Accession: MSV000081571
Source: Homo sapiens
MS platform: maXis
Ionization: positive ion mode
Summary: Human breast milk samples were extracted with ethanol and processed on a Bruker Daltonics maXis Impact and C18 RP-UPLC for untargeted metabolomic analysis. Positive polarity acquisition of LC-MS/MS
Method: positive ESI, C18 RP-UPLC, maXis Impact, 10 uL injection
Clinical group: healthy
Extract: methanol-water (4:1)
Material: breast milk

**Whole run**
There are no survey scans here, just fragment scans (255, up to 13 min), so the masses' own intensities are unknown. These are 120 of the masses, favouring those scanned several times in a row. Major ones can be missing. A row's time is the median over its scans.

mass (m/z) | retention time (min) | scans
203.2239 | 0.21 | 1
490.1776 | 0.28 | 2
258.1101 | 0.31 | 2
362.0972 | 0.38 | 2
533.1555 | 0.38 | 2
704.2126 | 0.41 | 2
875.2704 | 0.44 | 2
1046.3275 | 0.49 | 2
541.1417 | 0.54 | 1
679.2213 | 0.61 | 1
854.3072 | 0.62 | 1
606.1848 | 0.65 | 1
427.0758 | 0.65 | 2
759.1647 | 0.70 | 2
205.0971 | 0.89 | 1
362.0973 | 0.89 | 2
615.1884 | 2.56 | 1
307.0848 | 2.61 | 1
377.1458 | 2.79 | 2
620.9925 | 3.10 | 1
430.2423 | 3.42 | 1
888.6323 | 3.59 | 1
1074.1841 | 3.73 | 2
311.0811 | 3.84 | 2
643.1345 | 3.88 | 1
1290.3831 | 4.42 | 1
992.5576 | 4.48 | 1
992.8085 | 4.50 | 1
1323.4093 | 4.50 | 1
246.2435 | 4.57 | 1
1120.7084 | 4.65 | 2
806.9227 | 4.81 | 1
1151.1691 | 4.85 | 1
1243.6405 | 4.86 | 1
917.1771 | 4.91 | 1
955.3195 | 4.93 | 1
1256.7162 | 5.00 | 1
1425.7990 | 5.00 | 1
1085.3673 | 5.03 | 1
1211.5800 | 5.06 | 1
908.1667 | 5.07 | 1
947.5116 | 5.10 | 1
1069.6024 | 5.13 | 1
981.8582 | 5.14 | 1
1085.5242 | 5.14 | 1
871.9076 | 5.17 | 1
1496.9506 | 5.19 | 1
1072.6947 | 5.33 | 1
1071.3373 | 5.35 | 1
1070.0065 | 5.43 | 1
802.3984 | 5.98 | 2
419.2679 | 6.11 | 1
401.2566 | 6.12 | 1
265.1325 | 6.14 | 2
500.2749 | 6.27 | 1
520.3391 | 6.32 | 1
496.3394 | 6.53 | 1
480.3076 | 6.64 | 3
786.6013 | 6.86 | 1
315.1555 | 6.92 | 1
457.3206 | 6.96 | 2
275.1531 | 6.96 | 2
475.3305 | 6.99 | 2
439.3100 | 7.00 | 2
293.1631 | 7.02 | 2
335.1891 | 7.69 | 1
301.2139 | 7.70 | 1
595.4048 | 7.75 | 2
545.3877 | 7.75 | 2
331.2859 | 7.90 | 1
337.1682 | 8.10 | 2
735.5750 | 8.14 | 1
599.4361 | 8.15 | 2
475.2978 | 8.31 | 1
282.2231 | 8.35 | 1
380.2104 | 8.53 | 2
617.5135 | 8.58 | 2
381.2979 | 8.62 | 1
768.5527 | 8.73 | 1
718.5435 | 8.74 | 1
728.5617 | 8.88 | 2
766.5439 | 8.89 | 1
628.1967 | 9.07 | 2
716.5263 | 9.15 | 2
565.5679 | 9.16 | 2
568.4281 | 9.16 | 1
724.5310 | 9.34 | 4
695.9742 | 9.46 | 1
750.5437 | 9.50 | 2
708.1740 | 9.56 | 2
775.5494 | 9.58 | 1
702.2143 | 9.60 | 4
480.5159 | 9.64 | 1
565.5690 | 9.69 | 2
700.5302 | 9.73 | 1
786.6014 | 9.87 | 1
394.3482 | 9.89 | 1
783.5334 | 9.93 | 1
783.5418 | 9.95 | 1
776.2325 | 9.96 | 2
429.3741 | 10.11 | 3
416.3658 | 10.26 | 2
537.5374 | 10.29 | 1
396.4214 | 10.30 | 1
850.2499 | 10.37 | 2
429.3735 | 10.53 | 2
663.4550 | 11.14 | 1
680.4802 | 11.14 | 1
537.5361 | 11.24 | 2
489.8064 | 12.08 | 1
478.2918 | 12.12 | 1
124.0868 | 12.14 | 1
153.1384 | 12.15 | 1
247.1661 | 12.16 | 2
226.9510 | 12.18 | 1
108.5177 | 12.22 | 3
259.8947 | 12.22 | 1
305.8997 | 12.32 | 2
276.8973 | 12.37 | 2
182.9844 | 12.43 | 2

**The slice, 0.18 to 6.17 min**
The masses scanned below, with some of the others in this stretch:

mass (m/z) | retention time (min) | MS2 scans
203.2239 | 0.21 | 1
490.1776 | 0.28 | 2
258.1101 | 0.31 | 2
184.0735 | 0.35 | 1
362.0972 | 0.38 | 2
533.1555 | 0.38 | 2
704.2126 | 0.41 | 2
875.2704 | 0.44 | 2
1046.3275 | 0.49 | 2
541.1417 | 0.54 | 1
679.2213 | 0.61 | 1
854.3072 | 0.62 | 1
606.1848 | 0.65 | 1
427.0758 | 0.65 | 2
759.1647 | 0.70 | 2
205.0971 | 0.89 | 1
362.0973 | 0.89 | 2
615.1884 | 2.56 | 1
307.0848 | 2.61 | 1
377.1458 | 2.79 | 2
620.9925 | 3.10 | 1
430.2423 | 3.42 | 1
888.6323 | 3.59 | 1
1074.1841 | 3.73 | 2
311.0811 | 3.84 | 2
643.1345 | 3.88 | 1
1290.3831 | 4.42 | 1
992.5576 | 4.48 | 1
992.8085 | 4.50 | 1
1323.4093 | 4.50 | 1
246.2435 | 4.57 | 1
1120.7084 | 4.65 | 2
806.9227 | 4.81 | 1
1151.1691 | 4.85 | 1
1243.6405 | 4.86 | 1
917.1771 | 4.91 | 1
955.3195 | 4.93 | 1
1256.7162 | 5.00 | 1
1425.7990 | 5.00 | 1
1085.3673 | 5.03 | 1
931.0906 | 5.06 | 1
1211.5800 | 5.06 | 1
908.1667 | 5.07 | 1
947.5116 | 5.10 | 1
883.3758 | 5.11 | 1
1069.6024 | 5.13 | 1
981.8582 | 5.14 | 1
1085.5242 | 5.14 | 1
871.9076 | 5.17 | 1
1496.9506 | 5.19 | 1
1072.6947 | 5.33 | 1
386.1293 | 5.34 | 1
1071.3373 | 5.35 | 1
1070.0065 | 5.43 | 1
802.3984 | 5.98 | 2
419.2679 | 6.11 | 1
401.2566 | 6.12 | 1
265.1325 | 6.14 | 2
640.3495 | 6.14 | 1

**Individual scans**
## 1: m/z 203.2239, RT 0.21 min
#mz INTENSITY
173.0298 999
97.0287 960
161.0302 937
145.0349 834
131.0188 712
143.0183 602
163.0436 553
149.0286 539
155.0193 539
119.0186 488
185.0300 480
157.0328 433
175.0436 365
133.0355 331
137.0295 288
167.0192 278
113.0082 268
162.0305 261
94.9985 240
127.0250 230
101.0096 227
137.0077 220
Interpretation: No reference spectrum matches. No formula scored well.

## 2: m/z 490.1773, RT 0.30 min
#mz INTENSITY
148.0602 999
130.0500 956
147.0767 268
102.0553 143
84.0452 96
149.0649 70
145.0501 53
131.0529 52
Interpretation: Probably not a sample metabolite as such: magnesium adduct ion, MgC17H30N4O11+.

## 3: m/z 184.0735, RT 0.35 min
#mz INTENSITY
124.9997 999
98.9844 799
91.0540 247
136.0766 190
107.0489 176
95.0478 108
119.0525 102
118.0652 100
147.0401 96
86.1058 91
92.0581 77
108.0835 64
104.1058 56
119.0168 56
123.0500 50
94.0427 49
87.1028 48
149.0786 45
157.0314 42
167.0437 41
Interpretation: Ion formula C5H15NO4P+; adduct and structure open. This scan alone may not settle the call.
Peaks: m/z 98.9844 H4O4P+ (C5H11N lost); m/z 124.9997 C2H6O4P+ (C3H9N lost)

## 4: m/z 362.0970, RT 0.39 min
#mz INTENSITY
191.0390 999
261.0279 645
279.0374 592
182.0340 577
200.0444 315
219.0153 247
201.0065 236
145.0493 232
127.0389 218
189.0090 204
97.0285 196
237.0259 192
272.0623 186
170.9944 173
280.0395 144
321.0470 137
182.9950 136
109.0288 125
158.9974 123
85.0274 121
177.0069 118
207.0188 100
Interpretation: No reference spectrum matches. No formula scored well. Mass differences fit C6H10O5 to 200.0444, C6H12O6 to 182.0340. Low-mass fragments fit 109.0288 C6H5O2+, 97.0285 C5H5O2+.

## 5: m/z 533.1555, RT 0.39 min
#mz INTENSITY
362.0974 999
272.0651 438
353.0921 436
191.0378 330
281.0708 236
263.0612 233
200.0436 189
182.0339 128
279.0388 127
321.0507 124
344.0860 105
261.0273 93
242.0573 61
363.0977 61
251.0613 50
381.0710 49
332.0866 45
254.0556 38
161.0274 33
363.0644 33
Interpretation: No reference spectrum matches. Formula candidates: C20H29N4O11S+ 0.11. Mass differences fit C6H12O6 to 353.0921.

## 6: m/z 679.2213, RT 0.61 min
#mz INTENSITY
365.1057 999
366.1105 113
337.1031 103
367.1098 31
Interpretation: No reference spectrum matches. Formula candidates: C30H40NaO16+ 0.44.

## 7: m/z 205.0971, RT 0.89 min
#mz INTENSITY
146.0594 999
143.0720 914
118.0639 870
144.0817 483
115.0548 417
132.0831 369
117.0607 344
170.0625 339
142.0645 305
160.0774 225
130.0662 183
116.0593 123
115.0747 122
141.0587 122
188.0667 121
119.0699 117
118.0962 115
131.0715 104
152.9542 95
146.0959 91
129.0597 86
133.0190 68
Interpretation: Ion formula C11H13N2O2+; adduct and structure open. This scan alone may not settle the call.

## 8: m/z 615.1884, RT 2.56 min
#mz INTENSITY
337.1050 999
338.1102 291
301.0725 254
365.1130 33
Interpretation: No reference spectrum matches. No formula scored well.

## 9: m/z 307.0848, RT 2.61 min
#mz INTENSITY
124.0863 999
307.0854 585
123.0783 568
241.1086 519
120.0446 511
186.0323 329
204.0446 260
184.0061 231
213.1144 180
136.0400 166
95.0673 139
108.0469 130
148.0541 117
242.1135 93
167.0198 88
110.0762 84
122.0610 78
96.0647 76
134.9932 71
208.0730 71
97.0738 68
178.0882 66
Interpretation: Tentatively Cc1cc(C)nc(NS(=O)(=O)c2ccc(NC=O)cc2)n1 (C13H14N4O3S, [M+H]+).
Peaks: m/z 108.0469 C3H10NOS+; m/z 120.0446 C7H6NO+; m/z 122.0610 C7H8NO+; m/z 123.0783 C6H9N3+•; m/z 124.0863 C6H10N3+; m/z 136.0400 C7H6NO2+; m/z 148.0541 C4H10N3OS+; m/z 167.0198 C5H3N4O3+; m/z 184.0061 C7H6NO3S+; m/z 186.0323 C6H8N3O2S+; m/z 204.0446 C6H10N3O3S+; m/z 213.1144 C12H13N4+ (CH2O3S lost); m/z 241.1086 C13H13N4O+ (H2O2S lost); m/z 307.0854 C13H15N4O3S+ precursor
Candidates for C13H14N4O3S [M+H]+, with the chance of each: Cc1cc(C)nc(NS(=O)(=O)c2ccc(NC=O)cc2)n1 (0.69); none of these (0.31)

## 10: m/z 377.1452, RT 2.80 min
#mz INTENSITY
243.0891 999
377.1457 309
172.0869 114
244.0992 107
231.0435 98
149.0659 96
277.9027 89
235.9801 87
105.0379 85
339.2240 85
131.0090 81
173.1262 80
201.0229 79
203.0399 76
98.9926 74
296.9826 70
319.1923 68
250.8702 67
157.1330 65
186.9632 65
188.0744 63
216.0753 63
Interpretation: Tentatively Riboflavin, Cc1cc2nc3c(=O)[nH]c(=O)nc-3n(CC(O)C(O)C(O)CO)c2cc1C (C17H20N4O6, [M+H]+). Likely class: Pteridines and derivatives.
Peaks: m/z 131.0090 C3H3N2O4+; m/z 172.0869 C10H10N3+; m/z 243.0891 C14H13NO3+•; m/z 377.1457 C17H21N4O6+ precursor
Candidates for C17H20N4O6 [M+H]+, with the chance of each: Riboflavin, Cc1cc2nc3c(=O)[nH]c(=O)nc-3n(CC(O)C(O)C(O)CO)c2cc1C (0.58); Cc1ccc2c(nc3c(=O)[nH]c(=O)nc-3n2CC(O)C(O)C(O)CO)c1C (0.05); Cc1cc2nc3[nH]c(=O)n(CC(O)C(O)C(O)CO)c(=O)c3nc2cc1C (0.03); none of these (0.34)

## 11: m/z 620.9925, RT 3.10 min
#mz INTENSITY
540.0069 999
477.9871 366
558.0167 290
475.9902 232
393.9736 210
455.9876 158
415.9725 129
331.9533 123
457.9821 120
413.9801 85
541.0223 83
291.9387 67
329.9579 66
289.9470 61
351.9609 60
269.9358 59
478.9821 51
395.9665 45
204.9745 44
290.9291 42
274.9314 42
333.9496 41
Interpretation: Likely inorganic or metal-containing ion.

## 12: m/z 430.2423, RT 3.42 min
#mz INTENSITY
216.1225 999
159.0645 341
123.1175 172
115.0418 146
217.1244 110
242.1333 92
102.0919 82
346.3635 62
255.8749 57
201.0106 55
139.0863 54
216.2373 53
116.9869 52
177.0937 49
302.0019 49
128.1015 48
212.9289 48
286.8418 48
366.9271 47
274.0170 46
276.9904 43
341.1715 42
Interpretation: Ion formula probably C21H36NO8+. This scan alone may not settle the call.
Peaks: m/z 102.0919 C5H12NO+; m/z 115.0418 C8H5N+•; m/z 123.1175 C9H15+; m/z 159.0645 C7H11O4+; m/z 216.1225 C10H18NO4+

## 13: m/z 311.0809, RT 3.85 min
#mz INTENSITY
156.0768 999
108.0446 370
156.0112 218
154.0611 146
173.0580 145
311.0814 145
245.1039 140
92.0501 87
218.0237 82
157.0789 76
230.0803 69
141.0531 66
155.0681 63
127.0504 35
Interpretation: Likely Sulfadimethoxine, COc1cc(NS(=O)(=O)c2ccc(N)cc2)nc(OC)n1 (C12H14N4O4S, [M+H]+). Likely class: Benzene and substituted derivatives.
Peaks: m/z 92.0501 C6H6N+ from *c1ccc(N)cc1; m/z 108.0446 C6H6NO+; m/z 154.0611 C6H8N3O2+ from *Nc1cc(OC)nc(OC)n1; m/z 156.0112 C6H6NO2S+ from *S(=O)(=O)c1ccc(N)cc1; m/z 156.0768 C6H10N3O2+ from *Nc1cc(OC)nc(OC)n1; m/z 173.0580 C9H7N3O+•; m/z 218.0237 C6H8N3O4S+ from *S(=O)(=O)Nc1cc(OC)nc(OC)n1; m/z 245.1039 C12H13N4O2+ (H2O2S lost); m/z 311.0814 C12H15N4O4S+ precursor
Candidates for C12H14N4O4S [M+H]+, with the chance of each: Sulfadimethoxine, COc1cc(NS(=O)(=O)c2ccc(N)cc2)nc(OC)n1 (0.78); sulphamoprine, COc1cc(OC)nc(NS(=O)(=O)c2ccc(N)cc2)n1 (0.09); Sulfadoxine, COc1ncnc(NS(=O)(=O)c2ccc(N)cc2)c1OC (0.05); none of these (0.08)

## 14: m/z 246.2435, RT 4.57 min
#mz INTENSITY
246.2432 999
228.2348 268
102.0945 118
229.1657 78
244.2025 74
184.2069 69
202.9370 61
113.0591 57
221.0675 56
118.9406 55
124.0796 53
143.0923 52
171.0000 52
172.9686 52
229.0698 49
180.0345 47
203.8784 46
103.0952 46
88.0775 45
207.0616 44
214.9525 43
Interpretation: Ion formula C14H32NO2+; adduct and structure open. This scan alone may not settle the call.

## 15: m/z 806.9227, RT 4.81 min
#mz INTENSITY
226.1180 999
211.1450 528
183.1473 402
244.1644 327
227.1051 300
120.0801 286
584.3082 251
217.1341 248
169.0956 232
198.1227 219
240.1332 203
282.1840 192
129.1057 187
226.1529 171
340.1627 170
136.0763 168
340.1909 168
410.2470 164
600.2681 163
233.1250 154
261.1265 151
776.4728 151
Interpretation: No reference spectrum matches. No formula scored well. Low-mass fragments fit 136.0763 C8H10NO+, 120.0801 C8H10N+. Often a marker: 136.0763 (tyrosine immonium), 120.0801 (phenylalanine immonium); isomers are possible.

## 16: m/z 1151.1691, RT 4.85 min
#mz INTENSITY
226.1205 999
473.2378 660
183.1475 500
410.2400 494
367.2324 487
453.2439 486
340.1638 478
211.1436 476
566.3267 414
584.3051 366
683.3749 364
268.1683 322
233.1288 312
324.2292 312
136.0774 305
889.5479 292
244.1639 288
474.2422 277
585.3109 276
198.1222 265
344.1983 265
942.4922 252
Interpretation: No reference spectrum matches. No formula scored well.

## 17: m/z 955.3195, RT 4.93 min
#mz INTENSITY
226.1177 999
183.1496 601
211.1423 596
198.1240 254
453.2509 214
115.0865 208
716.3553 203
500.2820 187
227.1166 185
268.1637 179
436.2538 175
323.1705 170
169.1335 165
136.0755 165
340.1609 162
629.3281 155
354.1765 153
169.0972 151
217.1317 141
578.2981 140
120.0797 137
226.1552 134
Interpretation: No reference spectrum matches. No formula scored well. Low-mass fragments fit 169.0972 C8H13N2O2+, 115.0865 C5H11N2O+.

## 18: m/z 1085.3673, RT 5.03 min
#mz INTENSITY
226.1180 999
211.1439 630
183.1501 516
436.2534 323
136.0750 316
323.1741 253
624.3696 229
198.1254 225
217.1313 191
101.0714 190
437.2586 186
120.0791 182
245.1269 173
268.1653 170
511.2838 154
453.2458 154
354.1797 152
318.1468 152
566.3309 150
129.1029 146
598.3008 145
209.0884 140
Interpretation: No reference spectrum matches. No formula scored well. Low-mass fragments fit 129.1029 C6H13N2O+, 101.0714 C4H9N2O+.

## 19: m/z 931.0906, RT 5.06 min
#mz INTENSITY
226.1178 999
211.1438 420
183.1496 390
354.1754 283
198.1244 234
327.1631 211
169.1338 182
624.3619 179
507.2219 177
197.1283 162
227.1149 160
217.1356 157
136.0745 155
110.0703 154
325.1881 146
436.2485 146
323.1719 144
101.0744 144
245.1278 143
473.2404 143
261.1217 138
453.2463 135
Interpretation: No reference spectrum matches. No formula scored well. Low-mass fragments fit 169.1338 C9H17N2O+.

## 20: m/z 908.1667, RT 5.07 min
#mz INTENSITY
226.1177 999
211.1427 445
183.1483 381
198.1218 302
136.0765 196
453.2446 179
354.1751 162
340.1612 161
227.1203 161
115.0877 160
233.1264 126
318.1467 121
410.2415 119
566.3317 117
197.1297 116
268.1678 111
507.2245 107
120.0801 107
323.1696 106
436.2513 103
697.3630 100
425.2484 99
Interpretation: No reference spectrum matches. No formula scored well. Low-mass fragments fit 136.0765 C8H10NO+, 120.0801 C8H10N+. Often a marker: 136.0765 (tyrosine immonium); isomers are possible.

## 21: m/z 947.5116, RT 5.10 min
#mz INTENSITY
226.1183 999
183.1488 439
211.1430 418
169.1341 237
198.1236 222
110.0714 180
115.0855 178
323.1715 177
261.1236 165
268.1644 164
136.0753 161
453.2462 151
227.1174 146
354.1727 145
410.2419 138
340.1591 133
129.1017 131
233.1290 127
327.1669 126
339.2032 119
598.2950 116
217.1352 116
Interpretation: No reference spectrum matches. No formula scored well. Low-mass fragments fit 169.1341 C9H17N2O+.

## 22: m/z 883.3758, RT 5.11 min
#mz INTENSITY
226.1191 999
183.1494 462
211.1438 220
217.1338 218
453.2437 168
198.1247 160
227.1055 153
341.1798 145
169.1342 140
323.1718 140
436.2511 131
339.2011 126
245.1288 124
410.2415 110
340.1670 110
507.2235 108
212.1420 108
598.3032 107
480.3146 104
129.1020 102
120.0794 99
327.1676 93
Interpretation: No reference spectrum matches. No formula scored well. Low-mass fragments fit 169.1342 C9H17N2O+.

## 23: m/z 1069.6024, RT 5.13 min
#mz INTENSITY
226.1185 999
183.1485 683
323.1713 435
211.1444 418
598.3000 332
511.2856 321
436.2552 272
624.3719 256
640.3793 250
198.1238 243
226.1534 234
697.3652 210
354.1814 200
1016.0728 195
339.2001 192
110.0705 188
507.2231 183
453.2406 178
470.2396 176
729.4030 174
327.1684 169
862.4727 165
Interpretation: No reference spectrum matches. No formula scored well. Low-mass fragments fit 110.0705 C5H8N3+. Often a marker: 110.0705 (histidine immonium); isomers are possible.

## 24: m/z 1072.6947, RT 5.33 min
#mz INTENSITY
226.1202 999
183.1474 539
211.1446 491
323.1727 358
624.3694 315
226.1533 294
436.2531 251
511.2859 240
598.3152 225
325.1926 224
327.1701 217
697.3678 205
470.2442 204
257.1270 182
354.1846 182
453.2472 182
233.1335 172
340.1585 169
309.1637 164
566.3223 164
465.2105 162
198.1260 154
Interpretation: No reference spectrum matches. No formula scored well.

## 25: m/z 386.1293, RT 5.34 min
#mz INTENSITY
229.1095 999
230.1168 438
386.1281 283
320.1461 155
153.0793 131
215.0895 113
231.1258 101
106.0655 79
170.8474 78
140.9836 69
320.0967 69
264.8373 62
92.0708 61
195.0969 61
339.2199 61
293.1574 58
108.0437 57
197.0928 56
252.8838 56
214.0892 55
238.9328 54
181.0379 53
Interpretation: C18H20N5O3S+; most likely C18H19N5O3S as [M+H]+. No structure assigned. This scan alone may not settle the call.
Peaks: m/z 92.0708 C3H10NO2+; m/z 106.0655 C7H8N+; m/z 108.0437 C6H6NO+; m/z 153.0793 C8H11NO2+•; m/z 197.0928 C9H13N2O3+; m/z 214.0892 C10H16NO2S+; m/z 215.0895 C14H15S+; m/z 230.1168 C14H16NO2+; m/z 231.1258 C14H17NO2+•; m/z 320.0967 C17H14N5S+; m/z 386.1281 C18H20N5O3S+ precursor
Candidates for C18H19N5O3S [M+H]+, with the chance of each: Nc1ccc(S(=O)(=O)Nc2nc3ccccc3nc2N2CCOCC2)cc1 (0.14); COc1ccc(C)c(Nc2nccnc2NS(=O)(=O)c2cccc(N)c2)c1 (0.14); none of these (0.72)

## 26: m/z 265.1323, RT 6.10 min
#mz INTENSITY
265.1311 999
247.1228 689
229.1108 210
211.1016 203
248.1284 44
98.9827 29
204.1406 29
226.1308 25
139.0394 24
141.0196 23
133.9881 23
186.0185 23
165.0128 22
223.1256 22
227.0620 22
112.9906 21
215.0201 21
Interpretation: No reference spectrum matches. No formula scored well. Mass differences fit H2O to 247.1228, 2 H2O to 229.1108, 3 H2O to 211.1016.

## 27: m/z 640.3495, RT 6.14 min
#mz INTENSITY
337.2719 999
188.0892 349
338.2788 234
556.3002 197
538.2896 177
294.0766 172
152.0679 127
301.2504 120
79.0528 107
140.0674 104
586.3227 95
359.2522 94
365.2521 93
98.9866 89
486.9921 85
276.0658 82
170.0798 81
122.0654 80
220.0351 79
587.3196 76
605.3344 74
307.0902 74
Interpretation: Ion formula probably C29H55NO12P+. This scan alone may not settle the call.
Peaks: m/z 276.0658 C17H10NO3+; m/z 294.0766 C17H12NO4+; m/z 337.2719 C21H37O3+; m/z 365.2521 C18H37O7+; m/z 587.3196 C26H52O12P+ (C3H3N lost)
Candidates for C29H54NO12P [M+H]+, with the chance of each: CCCCCC=CCC=CCCCCCCCC(=O)OCC(O)COP(=O)(O)OCCNCC1(O)OCC(O)C(O)C1O (0.11); Hexosyl LPE 18:2, CCCCCC=CCC=CCCCCCCCC(=O)OC(CO)COP(=O)(O)OCCNC1OC(CO)C(O)C(O)C1O (0.10); CCCCCC=CCC=CCCCCCCCC(=O)OC(CO)COP(=O)(O)OCCNCC1(O)OCC(O)C(O)C1O (0.08); none of these (0.71)

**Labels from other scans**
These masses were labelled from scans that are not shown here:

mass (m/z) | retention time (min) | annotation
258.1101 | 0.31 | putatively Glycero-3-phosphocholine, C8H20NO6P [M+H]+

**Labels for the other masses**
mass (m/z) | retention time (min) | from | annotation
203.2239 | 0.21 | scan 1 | not assigned
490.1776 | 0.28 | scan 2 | probably a magnesium adduct ion
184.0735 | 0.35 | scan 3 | probably C5H15NO4P+
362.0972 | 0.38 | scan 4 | not assigned
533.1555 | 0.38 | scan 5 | not assigned
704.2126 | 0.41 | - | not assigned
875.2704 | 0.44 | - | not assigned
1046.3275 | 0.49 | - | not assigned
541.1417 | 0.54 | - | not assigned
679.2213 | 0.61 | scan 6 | not assigned
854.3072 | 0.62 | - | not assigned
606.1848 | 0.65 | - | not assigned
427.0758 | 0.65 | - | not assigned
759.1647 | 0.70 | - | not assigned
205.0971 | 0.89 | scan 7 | probably C11H13N2O2+
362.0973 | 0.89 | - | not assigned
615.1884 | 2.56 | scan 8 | not assigned
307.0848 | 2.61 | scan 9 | tentatively Cc1cc(C)nc(NS(=O)(=O)c2ccc(NC=O)cc2)n1, C13H14N4O3S [M+H]+
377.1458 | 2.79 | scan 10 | tentatively Riboflavin, C17H20N4O6 [M+H]+
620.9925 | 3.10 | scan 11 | probably an inorganic or metal-containing ion
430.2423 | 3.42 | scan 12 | tentatively C21H36NO8+
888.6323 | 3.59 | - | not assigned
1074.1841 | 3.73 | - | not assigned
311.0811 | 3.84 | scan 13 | likely Sulfadimethoxine, C12H14N4O4S [M+H]+, often an added standard
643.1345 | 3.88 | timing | probably [2M+Na]+ of the molecule that gives 311.0811 (likely Sulfadimethoxine), often an added standard
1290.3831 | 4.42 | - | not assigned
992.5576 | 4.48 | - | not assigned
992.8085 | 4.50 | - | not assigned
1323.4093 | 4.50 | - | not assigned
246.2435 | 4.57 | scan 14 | probably C14H32NO2+
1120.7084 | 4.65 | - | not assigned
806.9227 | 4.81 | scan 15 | not assigned
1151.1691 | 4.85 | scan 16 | not assigned
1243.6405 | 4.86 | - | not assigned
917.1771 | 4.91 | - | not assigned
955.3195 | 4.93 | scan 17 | not assigned
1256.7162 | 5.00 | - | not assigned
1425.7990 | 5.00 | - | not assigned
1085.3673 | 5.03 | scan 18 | not assigned
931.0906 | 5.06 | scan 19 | not assigned
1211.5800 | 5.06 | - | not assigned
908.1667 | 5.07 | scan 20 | not assigned
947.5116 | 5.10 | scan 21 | not assigned
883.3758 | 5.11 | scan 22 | not assigned
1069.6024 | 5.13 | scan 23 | not assigned
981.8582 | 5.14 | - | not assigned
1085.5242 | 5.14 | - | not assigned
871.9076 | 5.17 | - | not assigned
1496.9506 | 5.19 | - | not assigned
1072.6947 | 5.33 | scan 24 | not assigned
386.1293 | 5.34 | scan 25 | probably C18H19N5O3S [M+H]+
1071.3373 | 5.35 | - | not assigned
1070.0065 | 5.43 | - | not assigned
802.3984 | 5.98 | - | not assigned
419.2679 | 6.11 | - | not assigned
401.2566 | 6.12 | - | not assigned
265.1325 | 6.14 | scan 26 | not assigned
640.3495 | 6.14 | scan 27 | tentatively C29H55NO12P+

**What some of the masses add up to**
- At 3.84 min, 2 masses probably come from one molecule, likely Sulfadimethoxine (C12H14N4O4S), often an added standard: 311.0811 [M+H]+ and 643.1345 [2M+Na]+.